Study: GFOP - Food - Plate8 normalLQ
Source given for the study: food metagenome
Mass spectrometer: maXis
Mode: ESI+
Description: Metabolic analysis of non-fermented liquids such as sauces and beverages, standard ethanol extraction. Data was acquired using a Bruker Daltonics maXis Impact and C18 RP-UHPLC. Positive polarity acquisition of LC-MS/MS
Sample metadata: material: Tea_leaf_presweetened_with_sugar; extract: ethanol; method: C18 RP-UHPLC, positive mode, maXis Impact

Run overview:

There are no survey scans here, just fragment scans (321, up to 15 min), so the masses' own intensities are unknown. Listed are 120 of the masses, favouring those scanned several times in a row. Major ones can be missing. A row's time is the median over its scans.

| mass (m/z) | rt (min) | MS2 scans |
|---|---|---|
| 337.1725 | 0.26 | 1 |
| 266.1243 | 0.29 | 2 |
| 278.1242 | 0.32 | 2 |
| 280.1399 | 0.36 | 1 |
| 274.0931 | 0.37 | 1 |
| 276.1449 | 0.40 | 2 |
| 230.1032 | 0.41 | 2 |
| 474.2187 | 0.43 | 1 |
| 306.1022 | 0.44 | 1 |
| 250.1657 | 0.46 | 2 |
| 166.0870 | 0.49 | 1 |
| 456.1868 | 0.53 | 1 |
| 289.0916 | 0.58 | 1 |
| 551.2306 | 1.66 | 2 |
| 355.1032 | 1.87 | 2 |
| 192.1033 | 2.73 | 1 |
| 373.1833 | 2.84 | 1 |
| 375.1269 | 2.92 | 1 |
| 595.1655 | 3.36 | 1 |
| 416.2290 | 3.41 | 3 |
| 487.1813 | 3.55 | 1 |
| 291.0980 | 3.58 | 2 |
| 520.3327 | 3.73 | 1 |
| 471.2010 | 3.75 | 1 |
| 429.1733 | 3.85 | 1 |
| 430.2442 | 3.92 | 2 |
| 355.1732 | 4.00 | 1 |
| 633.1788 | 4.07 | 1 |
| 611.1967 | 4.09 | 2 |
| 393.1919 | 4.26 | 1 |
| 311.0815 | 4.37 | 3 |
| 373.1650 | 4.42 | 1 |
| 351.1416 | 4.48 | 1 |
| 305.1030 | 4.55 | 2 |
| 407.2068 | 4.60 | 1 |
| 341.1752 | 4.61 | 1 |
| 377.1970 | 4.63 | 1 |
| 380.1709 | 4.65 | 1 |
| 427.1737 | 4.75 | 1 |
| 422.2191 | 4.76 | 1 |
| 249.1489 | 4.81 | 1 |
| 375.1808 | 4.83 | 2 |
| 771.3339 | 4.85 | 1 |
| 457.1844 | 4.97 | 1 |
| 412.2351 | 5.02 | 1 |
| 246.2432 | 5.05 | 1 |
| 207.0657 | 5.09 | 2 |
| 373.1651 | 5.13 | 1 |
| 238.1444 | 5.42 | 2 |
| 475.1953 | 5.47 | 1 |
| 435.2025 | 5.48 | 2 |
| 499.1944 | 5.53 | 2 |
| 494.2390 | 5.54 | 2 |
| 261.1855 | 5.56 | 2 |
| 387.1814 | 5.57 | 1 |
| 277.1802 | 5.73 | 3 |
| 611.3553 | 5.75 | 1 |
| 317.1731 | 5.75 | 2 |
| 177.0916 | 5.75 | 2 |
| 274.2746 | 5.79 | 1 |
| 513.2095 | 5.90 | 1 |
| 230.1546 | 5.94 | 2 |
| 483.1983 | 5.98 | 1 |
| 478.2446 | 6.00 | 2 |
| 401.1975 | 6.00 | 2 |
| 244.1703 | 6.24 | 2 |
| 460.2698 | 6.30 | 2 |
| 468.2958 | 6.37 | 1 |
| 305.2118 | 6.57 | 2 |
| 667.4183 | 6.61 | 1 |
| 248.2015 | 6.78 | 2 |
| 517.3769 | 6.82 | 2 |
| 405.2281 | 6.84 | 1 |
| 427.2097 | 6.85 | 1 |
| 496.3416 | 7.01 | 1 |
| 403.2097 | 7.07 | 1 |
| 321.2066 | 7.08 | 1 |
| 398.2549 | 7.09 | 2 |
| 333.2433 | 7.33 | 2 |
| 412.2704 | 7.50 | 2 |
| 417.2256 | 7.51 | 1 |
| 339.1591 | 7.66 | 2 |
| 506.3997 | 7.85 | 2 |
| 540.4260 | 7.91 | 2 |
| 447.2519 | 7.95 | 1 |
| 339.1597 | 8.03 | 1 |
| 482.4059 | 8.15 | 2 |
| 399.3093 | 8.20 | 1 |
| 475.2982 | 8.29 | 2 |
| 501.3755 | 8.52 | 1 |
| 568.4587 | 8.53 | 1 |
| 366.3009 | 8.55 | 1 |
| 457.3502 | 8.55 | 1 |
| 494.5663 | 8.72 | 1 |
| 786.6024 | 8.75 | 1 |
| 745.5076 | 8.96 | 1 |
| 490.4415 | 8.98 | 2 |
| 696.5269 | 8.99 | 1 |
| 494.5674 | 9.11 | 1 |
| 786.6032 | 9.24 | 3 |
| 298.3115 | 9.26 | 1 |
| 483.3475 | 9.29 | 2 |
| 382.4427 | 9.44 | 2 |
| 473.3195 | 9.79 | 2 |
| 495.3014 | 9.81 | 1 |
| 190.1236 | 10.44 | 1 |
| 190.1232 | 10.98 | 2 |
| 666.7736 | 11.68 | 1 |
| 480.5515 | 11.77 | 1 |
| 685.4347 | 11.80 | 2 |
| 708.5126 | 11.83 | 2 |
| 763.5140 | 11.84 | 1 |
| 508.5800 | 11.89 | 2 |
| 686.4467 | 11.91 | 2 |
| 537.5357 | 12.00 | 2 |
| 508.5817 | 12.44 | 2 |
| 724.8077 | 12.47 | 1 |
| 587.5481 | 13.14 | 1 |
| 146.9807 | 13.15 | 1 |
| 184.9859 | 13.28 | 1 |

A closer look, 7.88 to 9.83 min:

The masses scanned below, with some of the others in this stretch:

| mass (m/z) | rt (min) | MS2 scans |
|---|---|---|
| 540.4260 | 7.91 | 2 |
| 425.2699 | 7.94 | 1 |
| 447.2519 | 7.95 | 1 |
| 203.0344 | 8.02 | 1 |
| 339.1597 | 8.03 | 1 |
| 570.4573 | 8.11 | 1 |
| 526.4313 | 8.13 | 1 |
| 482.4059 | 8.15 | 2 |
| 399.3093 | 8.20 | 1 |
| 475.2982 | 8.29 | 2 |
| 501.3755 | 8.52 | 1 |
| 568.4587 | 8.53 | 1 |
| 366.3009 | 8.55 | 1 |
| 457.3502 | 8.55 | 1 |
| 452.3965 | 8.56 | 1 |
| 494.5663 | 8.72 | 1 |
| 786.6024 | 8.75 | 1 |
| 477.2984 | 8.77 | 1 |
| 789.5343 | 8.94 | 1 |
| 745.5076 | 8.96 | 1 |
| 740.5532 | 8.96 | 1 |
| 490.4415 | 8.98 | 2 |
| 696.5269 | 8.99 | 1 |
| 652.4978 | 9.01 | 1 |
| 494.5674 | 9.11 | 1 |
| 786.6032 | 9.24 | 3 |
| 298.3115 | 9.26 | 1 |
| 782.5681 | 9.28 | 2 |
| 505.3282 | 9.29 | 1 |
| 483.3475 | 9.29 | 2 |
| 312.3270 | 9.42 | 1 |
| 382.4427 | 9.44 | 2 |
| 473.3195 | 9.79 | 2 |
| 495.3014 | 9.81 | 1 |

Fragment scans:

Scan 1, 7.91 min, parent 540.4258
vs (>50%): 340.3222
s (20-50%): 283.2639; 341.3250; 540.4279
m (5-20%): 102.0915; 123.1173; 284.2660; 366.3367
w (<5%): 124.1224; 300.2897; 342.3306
C31H58NO6+; most likely C31H57NO6 as [M+H]+. No structure assigned.
Candidates for C31H57NO6 [M+H]+, with the chance of each:
- CCCCCCCCCCCCCCCC(=O)OCCN1C(C)(C)CC(OC(=O)CCC(=O)O)CC1(C)C (in silico): 23%
- not listed: 77%
Peak assignments:
- m/z 102.0915 C5H12NO+
- m/z 123.1173 C9H15+
- m/z 283.2639 C18H35O2+
- m/z 340.3222 C21H42NO2+
- m/z 366.3367 C23H44NO2+
- m/z 540.4279 C31H58NO6+ (precursor)

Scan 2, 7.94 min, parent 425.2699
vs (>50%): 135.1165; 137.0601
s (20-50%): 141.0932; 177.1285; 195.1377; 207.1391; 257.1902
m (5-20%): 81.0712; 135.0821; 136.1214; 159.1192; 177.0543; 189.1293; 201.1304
C27H37O4+; most likely C27H36O4 as [M+H]+. No structure assigned.
Peak assignments:
- m/z 81.0712 C6H9+
- m/z 135.0821 C9H11O+
- m/z 135.1165 C10H15+
- m/z 137.0601 C8H9O2+
- m/z 177.0543 C10H9O3+
- m/z 177.1285 C12H17O+
- m/z 189.1293 C13H17O+
- m/z 195.1377 C12H19O2+
- m/z 207.1391 C13H19O2+
- m/z 257.1902 C18H25O+

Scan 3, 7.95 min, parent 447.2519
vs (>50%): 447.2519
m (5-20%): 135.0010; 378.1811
Comes out with scan 2, and the two masses fit one molecule, C27H36O4, as [M+H]+ there and [M+Na]+ here. So this ion is probably C27H36NaO4+.
Peak assignments:
- m/z 378.1811 C22H27NaO4+•
- m/z 447.2519 C27H36NaO4+ (precursor)

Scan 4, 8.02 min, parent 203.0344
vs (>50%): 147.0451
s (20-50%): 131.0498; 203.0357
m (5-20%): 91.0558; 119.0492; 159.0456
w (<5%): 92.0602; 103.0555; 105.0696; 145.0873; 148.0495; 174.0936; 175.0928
Composition C11H7O4+; not identified further. Likely class: Coumarins and derivatives.
Peak assignments:
- m/z 119.0492 C8H7O+ loss of C3O3
- m/z 131.0498 C9H7O+ loss of C2O3
- m/z 147.0451 C9H7O2+ loss of C2O2
- m/z 159.0456 C10H7O2+ loss of CO2
- m/z 203.0357 C11H7O4+ (precursor)

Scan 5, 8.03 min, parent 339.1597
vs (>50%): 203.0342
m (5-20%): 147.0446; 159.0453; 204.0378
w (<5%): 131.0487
[M+H]+ of C21H22O4, probably Bergamottin, CC(C)=CCCC(C)=CCOc1c2ccoc2cc2oc(=O)ccc12.
Candidates for C21H22O4 [M+H]+, with the chance of each:
- Bergamottin, CC(C)=CCCC(C)=CCOc1c2ccoc2cc2oc(=O)ccc12: 72%
- not listed: 28%
Peak assignments:
- m/z 147.0446 C9H7O2+
- m/z 159.0453 C10H7O2+
- m/z 203.0342 C11H7O4+ (*Oc1c2ccoc2cc2oc(=O)ccc12)

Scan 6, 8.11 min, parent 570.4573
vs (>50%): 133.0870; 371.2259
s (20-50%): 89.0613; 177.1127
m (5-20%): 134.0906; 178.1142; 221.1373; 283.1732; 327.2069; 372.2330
C29H64NO9+; most likely C29H60O9 as [M+NH4]+. No structure assigned. A better scan would help confirm this.
Candidates for C29H60O9 [M+NH4]+, with the chance of each:
- CCCCCCCCCCCC(C)OCCOCCOCCOCCOCCOCCOCCOCCO: 21%
- CCCCCCCCCCCCCOCCOCCOCCOCCOCCOCCOCCOCCO: 11%
- CCCCCCCCCCC(CC)OCCOCCOCCOCCOCCOCCOCCOCCO (in silico): 3%
- CCCCCCC(CCCCCC)OCCOCCOCCOCCOCCOCCOCCOCCO (in silico): 3%
- not listed: 62%
Peak assignments:
- m/z 133.0870 C6H13O3+
- m/z 177.1127 C8H17O4+

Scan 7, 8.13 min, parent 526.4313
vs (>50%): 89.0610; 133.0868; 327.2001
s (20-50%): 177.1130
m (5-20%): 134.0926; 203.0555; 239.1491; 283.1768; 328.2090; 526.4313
C27H60NO8+; most likely C27H56O8 as [M+NH4]+. No structure assigned.
Candidates for C27H56O8 [M+NH4]+, with the chance of each:
- CCCCCCCCCCCCCOCCOCCOCCOCCOCCOCCOCCO: 19%
- CCCCCCCCCCCC(C)OCCOCCOCCOCCOCCOCCOCCO (in silico): 10%
- not listed: 71%
Peak assignments:
- m/z 239.1491 C10H23O6+
- m/z 283.1768 C12H27O7+
- m/z 526.4313 C27H60NO8+ (precursor)

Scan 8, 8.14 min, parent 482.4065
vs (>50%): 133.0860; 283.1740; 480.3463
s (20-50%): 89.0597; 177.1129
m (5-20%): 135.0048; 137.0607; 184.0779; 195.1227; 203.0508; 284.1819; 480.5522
C25H56NO7+; most likely C25H52O7 as [M+NH4]+. No structure assigned.

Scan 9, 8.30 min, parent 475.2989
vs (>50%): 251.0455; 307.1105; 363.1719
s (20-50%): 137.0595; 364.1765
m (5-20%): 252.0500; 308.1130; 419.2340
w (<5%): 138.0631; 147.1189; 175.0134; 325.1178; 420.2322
C28H44O4P+; most likely C28H43O4P as [M+H]+. No structure assigned.
Peak assignments:
- m/z 307.1105 C16H20O4P+
- m/z 363.1719 C20H28O4P+
- m/z 419.2340 C24H36O4P+ loss of C4H8

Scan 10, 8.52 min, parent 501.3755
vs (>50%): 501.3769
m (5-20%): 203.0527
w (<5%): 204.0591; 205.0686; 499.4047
Best ion formula, uncertain: C26H54NaO7+. Another ion of the same compound would help confirm this.
Peak assignments:
- m/z 203.0527 C6H12NaO6+
- m/z 205.0686 C6H14NaO6+
- m/z 501.3769 C26H54NaO7+ (precursor)

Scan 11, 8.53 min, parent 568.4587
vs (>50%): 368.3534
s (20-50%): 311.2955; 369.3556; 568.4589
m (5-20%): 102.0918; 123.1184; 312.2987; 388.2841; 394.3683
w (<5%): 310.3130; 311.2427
C33H62NO6+; most likely C33H61NO6 as [M+H]+. No structure assigned.
Candidates for C33H61NO6 [M+H]+, with the chance of each:
- CCCCCCCCCCCCCCCCCC(=O)OCCN1C(C)(C)CC(OC(=O)CCC(=O)O)CC1(C)C (in silico): 21%
- not listed: 79%
Peak assignments:
- m/z 102.0918 C5H12NO+
- m/z 123.1184 C9H15+
- m/z 311.2955 C20H39O2+
- m/z 368.3534 C23H46NO2+
- m/z 394.3683 C25H48NO2+
- m/z 568.4589 C33H62NO6+ (precursor)

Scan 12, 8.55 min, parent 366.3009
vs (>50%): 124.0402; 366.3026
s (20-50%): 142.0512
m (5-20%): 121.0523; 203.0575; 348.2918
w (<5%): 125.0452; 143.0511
C22H40NO3+; most likely C22H39NO3 as [M+H]+. No structure assigned.
Peak assignments:
- m/z 124.0402 C6H6NO2+
- m/z 142.0512 C6H8NO3+
- m/z 348.2918 C22H38NO2+ loss of H2O
- m/z 366.3026 C22H40NO3+ (precursor)

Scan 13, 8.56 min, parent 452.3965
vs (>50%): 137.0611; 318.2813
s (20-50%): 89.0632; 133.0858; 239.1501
Best ion formula, uncertain: C24H54NO6+.
Candidates for C24H50O6 [M+NH4]+, with the chance of each:
- CCCCCCCCCCCCCCOCCOCCOCCOCCOCCO: 42%
- not listed: 58%
Peak assignments:
- m/z 137.0611 C8H9O2+
- m/z 239.1501 C10H23O6+

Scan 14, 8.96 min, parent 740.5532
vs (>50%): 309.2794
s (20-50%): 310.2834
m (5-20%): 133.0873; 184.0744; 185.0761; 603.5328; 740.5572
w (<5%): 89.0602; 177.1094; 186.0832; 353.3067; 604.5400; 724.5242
C38H78NO12+; most likely C38H74O12 as [M+NH4]+. No structure assigned. Likely class: Fatty Acyls.
Candidates for C38H74O12 [M+NH4]+, with the chance of each:
- CCCCCCCCC=CCCCCCCCC(=O)OCCOCCOCCOCCOCCOCCOCCOCCOCCOCCO (in silico): 22%
- not listed: 78%
Peak assignments:
- m/z 133.0873 C6H13O3+
- m/z 309.2794 C20H37O2+
- m/z 740.5572 C38H78NO12+ (precursor)

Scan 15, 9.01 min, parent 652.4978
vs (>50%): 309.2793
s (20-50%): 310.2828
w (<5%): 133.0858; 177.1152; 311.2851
Tentatively CCCCCCCCC=CCCCCCCCC(=O)OCCOCCOCCOCCOCCOCCOCCOCCO or a related isomer (C34H66O10, [M+NH4]+).
Peak assignments:
- m/z 309.2793 C20H37O2+

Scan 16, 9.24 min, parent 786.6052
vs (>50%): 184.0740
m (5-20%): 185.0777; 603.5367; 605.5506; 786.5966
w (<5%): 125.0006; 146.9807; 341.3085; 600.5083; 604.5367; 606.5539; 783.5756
Composition C44H85NO8P+; not identified further.
Peak assignments:
- m/z 184.0740 C5H15NO4P+
- m/z 603.5367 C39H71O4+
- m/z 605.5506 C39H73O4+
- m/z 786.5966 C44H85NO8P+ (precursor)

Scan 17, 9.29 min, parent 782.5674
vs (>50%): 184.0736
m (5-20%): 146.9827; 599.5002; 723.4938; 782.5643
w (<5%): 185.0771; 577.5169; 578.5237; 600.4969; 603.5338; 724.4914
Composition C42H82NNaO8P+; not identified further.
Peak assignments:
- m/z 146.9827 C2H5NaO4P+
- m/z 723.4938 C39H73NaO8P+ loss of C3H9N
- m/z 724.4914 C38H72NNaO8P+ loss of C4H10
- m/z 782.5643 C42H82NNaO8P+ (precursor)

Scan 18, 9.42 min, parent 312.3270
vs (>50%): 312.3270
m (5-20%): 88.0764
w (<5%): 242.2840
C20H42NO+; most likely C20H41NO as [M+H]+. No structure assigned.
Candidates for C20H41NO [M+H]+, with the chance of each:
- N-hexadecylbutanamide, CCCCCCCCCCCCCCCCNC(=O)CCC: 21%
- N-hexadecyl-2-methylpropanamide, CCCCCCCCCCCCCCCCNC(=O)C(C)C: 3%
- not listed: 76%
Peak assignments:
- m/z 88.0764 C4H10NO+
- m/z 242.2840 C16H36N+ loss of C4H6O
- m/z 312.3270 C20H42NO+ (precursor)

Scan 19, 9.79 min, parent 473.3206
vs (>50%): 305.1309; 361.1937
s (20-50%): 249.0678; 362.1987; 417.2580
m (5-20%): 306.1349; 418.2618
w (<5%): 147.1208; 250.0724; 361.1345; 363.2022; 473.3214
C29H46O3P+; most likely C29H45O3P as [M+H]+. No structure assigned.
Candidates for C29H45O3P [M+H]+, with the chance of each:
- CC(C)(C)c1ccc(OP(C)(=O)Oc2ccc(C(C)(C)C)cc2C(C)(C)C)c(C(C)(C)C)c1: 25%
- bis(2,4-ditert-butylphenyl) methyl phosphite, COP(Oc1ccc(C(C)(C)C)cc1C(C)(C)C)Oc1ccc(C(C)(C)C)cc1C(C)(C)C: 14%
- Cc1cc(C(C)(C)C)c(OP(O)Oc2ccc(C(C)(C)C)cc2C(C)(C)C)c(C(C)(C)C)c1: 11%
- not listed: 50%
Peak assignments:
- m/z 249.0678 C13H14O3P+
- m/z 305.1309 C17H22O3P+
- m/z 361.1937 C21H30O3P+
- m/z 417.2580 C25H38O3P+ loss of C4H8
- m/z 473.3214 C29H46O3P+ (precursor)

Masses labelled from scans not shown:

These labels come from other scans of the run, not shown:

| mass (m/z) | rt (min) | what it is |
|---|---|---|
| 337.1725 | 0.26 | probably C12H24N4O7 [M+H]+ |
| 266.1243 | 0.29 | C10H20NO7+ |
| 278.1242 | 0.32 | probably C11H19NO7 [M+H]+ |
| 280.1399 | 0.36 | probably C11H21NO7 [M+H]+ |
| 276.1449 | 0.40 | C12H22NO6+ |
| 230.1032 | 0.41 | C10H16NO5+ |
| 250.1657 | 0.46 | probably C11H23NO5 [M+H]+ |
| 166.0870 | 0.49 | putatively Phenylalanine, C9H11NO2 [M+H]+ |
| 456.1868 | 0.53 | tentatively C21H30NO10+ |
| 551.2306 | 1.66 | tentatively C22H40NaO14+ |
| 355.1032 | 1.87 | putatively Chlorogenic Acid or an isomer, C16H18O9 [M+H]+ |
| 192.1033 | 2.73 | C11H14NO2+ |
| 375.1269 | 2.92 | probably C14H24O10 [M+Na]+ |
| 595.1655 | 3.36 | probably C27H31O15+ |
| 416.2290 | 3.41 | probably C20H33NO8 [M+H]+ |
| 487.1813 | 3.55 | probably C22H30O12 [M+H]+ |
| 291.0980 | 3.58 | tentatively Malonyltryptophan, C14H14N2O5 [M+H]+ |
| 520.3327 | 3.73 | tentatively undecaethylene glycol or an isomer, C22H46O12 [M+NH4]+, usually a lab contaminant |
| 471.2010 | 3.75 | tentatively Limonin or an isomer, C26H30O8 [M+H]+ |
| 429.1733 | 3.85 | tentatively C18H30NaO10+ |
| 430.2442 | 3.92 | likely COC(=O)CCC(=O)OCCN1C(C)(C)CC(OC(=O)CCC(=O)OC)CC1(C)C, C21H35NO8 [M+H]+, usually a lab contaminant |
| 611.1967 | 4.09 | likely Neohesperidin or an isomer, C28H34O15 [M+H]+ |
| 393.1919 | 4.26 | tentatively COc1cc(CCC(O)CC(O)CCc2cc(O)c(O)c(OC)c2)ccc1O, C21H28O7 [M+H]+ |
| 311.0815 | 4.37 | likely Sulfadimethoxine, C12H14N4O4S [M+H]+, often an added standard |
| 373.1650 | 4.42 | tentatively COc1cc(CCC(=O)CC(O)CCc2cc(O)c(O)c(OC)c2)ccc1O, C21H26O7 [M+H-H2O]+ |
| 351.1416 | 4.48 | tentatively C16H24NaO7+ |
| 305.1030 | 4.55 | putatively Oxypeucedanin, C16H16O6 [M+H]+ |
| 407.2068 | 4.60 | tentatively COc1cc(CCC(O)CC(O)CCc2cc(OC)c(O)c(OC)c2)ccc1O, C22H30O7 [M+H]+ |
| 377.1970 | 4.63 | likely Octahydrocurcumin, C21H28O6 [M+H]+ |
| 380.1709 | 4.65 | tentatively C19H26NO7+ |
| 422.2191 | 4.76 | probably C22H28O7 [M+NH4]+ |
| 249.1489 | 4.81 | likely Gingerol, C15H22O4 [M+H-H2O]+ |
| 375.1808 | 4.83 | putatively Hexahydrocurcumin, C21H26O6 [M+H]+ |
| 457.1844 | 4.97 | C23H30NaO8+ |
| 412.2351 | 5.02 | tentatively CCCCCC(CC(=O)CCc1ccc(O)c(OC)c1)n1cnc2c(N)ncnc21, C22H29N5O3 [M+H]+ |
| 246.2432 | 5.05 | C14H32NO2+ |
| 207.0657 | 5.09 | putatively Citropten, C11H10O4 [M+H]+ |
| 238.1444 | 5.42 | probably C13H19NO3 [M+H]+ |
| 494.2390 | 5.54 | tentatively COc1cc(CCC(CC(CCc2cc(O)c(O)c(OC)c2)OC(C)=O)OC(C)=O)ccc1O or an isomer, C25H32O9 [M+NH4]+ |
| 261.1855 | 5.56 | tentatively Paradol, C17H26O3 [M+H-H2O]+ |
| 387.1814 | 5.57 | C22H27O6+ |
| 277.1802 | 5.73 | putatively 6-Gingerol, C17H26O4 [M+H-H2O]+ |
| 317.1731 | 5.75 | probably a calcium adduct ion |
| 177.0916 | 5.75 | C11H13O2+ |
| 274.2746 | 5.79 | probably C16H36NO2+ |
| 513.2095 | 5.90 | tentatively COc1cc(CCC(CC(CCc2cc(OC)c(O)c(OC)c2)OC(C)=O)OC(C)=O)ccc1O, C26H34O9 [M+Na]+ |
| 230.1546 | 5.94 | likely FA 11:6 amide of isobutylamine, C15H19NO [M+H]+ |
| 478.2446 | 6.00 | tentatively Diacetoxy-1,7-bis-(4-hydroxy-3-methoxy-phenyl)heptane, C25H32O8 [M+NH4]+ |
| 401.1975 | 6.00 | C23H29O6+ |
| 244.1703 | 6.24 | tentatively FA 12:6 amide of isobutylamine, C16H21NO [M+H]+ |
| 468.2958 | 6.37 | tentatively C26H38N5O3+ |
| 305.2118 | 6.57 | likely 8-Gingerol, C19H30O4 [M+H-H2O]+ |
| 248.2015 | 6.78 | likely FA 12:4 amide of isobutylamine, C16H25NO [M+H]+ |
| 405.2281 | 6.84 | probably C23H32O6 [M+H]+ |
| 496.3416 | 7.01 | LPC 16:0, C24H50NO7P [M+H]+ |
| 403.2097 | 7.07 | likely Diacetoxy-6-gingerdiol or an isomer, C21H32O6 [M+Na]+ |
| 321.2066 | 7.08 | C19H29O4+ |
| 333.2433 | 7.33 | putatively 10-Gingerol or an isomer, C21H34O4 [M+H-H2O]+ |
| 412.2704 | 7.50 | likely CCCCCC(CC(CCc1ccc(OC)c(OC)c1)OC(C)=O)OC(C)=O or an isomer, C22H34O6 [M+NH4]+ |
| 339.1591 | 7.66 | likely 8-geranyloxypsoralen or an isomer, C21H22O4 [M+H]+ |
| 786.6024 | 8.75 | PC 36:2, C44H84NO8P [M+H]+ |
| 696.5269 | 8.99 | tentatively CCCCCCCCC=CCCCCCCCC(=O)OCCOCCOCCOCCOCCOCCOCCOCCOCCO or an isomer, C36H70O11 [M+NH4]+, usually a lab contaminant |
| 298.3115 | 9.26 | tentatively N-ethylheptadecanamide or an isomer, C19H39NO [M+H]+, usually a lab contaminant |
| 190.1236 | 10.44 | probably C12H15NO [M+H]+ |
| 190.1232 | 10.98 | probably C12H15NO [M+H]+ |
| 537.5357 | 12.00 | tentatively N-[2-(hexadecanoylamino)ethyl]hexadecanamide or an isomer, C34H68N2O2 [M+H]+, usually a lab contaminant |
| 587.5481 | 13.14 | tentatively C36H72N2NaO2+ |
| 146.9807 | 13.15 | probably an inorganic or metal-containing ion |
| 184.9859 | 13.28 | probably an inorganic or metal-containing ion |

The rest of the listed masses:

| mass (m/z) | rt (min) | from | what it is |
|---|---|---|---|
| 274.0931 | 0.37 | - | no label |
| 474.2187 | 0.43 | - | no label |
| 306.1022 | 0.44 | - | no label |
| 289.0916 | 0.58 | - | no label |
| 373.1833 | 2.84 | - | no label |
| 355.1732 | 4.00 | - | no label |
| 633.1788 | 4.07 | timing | probably [M+Na]+ of the molecule that gives 611.1967 (likely Neohesperidin or an isomer) |
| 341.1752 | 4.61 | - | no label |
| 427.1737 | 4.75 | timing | probably [M+Na]+ of the molecule that gives 422.2191 (C22H28O7) |
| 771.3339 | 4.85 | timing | probably [2M+Na]+ of the molecule that gives 375.1808 (putatively Hexahydrocurcumin) |
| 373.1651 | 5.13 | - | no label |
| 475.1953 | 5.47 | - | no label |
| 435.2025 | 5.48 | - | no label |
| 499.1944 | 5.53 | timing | probably [M+Na]+ of the molecule that gives 494.2390 (C25H32O9) |
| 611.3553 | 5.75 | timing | probably [2M+Na]+ of the molecule that gives 277.1802 (putatively 6-Gingerol) |
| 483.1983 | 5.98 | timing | probably [M+Na]+ of the molecule that gives 478.2446 (C25H32O8) |
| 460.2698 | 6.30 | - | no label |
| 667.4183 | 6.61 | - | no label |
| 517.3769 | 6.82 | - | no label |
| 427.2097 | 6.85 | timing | probably [M+Na]+ of the molecule that gives 405.2281 (C23H32O6) |
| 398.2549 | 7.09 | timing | probably [M+NH4]+ of the molecule that gives 403.2097 (likely Diacetoxy-6-gingerdiol or an isomer) |
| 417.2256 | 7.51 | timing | probably [M+Na]+ of the molecule that gives 412.2704 (likely CCCCCC(CC(CCc1ccc(OC)c(OC)c1)OC(C)=O)OC(C)=O or an isomer) |
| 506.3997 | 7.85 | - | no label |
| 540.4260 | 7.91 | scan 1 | probably C31H57NO6 [M+H]+ |
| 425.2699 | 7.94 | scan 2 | probably C27H36O4 [M+H]+ |
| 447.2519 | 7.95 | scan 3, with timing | probably [M+Na]+ of the molecule that gives 425.2699 (C27H36O4) |
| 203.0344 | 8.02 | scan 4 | C11H7O4+ |
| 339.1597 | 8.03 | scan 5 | likely Bergamottin, C21H22O4 [M+H]+ |
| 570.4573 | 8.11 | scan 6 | probably C29H60O9 [M+NH4]+ |
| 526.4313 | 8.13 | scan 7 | probably C27H56O8 [M+NH4]+ |
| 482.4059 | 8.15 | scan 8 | probably C25H52O7 [M+NH4]+ |
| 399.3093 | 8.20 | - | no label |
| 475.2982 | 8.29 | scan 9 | probably C28H43O4P [M+H]+ |
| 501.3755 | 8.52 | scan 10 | tentatively C26H54NaO7+ |
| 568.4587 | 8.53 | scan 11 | probably C33H61NO6 [M+H]+ |
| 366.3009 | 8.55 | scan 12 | probably C22H39NO3 [M+H]+ |
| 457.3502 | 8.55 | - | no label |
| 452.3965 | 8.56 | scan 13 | tentatively C24H54NO6+ |
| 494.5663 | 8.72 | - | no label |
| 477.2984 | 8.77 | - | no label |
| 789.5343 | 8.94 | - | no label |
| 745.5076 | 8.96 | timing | probably [M+Na]+ of the molecule that gives 740.5532 (C38H74O12) |
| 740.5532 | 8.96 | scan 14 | probably C38H74O12 [M+NH4]+ |
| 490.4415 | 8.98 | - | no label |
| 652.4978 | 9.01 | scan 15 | tentatively CCCCCCCCC=CCCCCCCCC(=O)OCCOCCOCCOCCOCCOCCOCCOCCO or an isomer, C34H66O10 [M+NH4]+, usually a lab contaminant |
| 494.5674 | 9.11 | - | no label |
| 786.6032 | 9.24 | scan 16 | C44H85NO8P+ |
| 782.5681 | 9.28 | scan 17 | C42H82NNaO8P+ |
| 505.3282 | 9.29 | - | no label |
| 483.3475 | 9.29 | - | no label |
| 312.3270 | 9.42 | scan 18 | probably C20H41NO [M+H]+ |
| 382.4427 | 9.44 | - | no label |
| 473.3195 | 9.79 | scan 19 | probably C29H45O3P [M+H]+ |
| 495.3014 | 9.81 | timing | probably [M+Na]+ of the molecule that gives 473.3195 (C29H45O3P) |
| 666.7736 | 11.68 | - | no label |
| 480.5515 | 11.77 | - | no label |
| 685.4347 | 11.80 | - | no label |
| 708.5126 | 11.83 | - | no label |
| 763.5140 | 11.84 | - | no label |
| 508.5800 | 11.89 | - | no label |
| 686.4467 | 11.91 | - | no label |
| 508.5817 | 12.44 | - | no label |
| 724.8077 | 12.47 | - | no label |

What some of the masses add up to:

- At 4.09 min, 2 masses probably come from one molecule, likely Neohesperidin or an isomer (C28H34O15): 611.1967 [M+H]+ and 633.1788 [M+Na]+.
- At 4.76 min, 2 masses probably come from one molecule, C22H28O7: 422.2191 [M+NH4]+ and 427.1737 [M+Na]+.
- At 4.83 min, 2 masses probably come from one molecule, putatively Hexahydrocurcumin (C21H26O6): 375.1808 [M+H]+ and 771.3339 [2M+Na]+.
- At 5.54 min, 2 masses probably come from one molecule, tentatively COc1cc(CCC(CC(CCc2cc(O)c(O)c(OC)c2)OC(C)=O)OC(C)=O)ccc1O or an isomer (C25H32O9): 494.2390 [M+NH4]+ and 499.1944 [M+Na]+.
- At 5.73 min, 2 masses probably come from one molecule, putatively 6-Gingerol (C17H26O4): 277.1802 [M+H-H2O]+ and 611.3553 [2M+Na]+.
- At 6.00 min, 2 masses probably come from one molecule, tentatively Diacetoxy-1,7-bis-(4-hydroxy-3-methoxy-phenyl)heptane (C25H32O8): 478.2446 [M+NH4]+ and 483.1983 [M+Na]+.
- At 6.84 min, 2 masses probably come from one molecule, C23H32O6: 405.2281 [M+H]+ and 427.2097 [M+Na]+.
- At 7.07 min, 2 masses probably come from one molecule, likely Diacetoxy-6-gingerdiol or an isomer (C21H32O6): 403.2097 [M+Na]+ and 398.2549 [M+NH4]+.
- At 7.50 min, 2 masses probably come from one molecule, likely CCCCCC(CC(CCc1ccc(OC)c(OC)c1)OC(C)=O)OC(C)=O or an isomer (C22H34O6): 412.2704 [M+NH4]+ and 417.2256 [M+Na]+.
- At 7.94 min, 2 masses probably come from one molecule, C27H36O4: 425.2699 [M+H]+ and 447.2519 [M+Na]+.
- At 8.96 min, 2 masses probably come from one molecule, C38H74O12: 740.5532 [M+NH4]+ and 745.5076 [M+Na]+.
- At 9.79 min, 2 masses probably come from one molecule, C29H45O3P: 473.3195 [M+H]+ and 495.3014 [M+Na]+.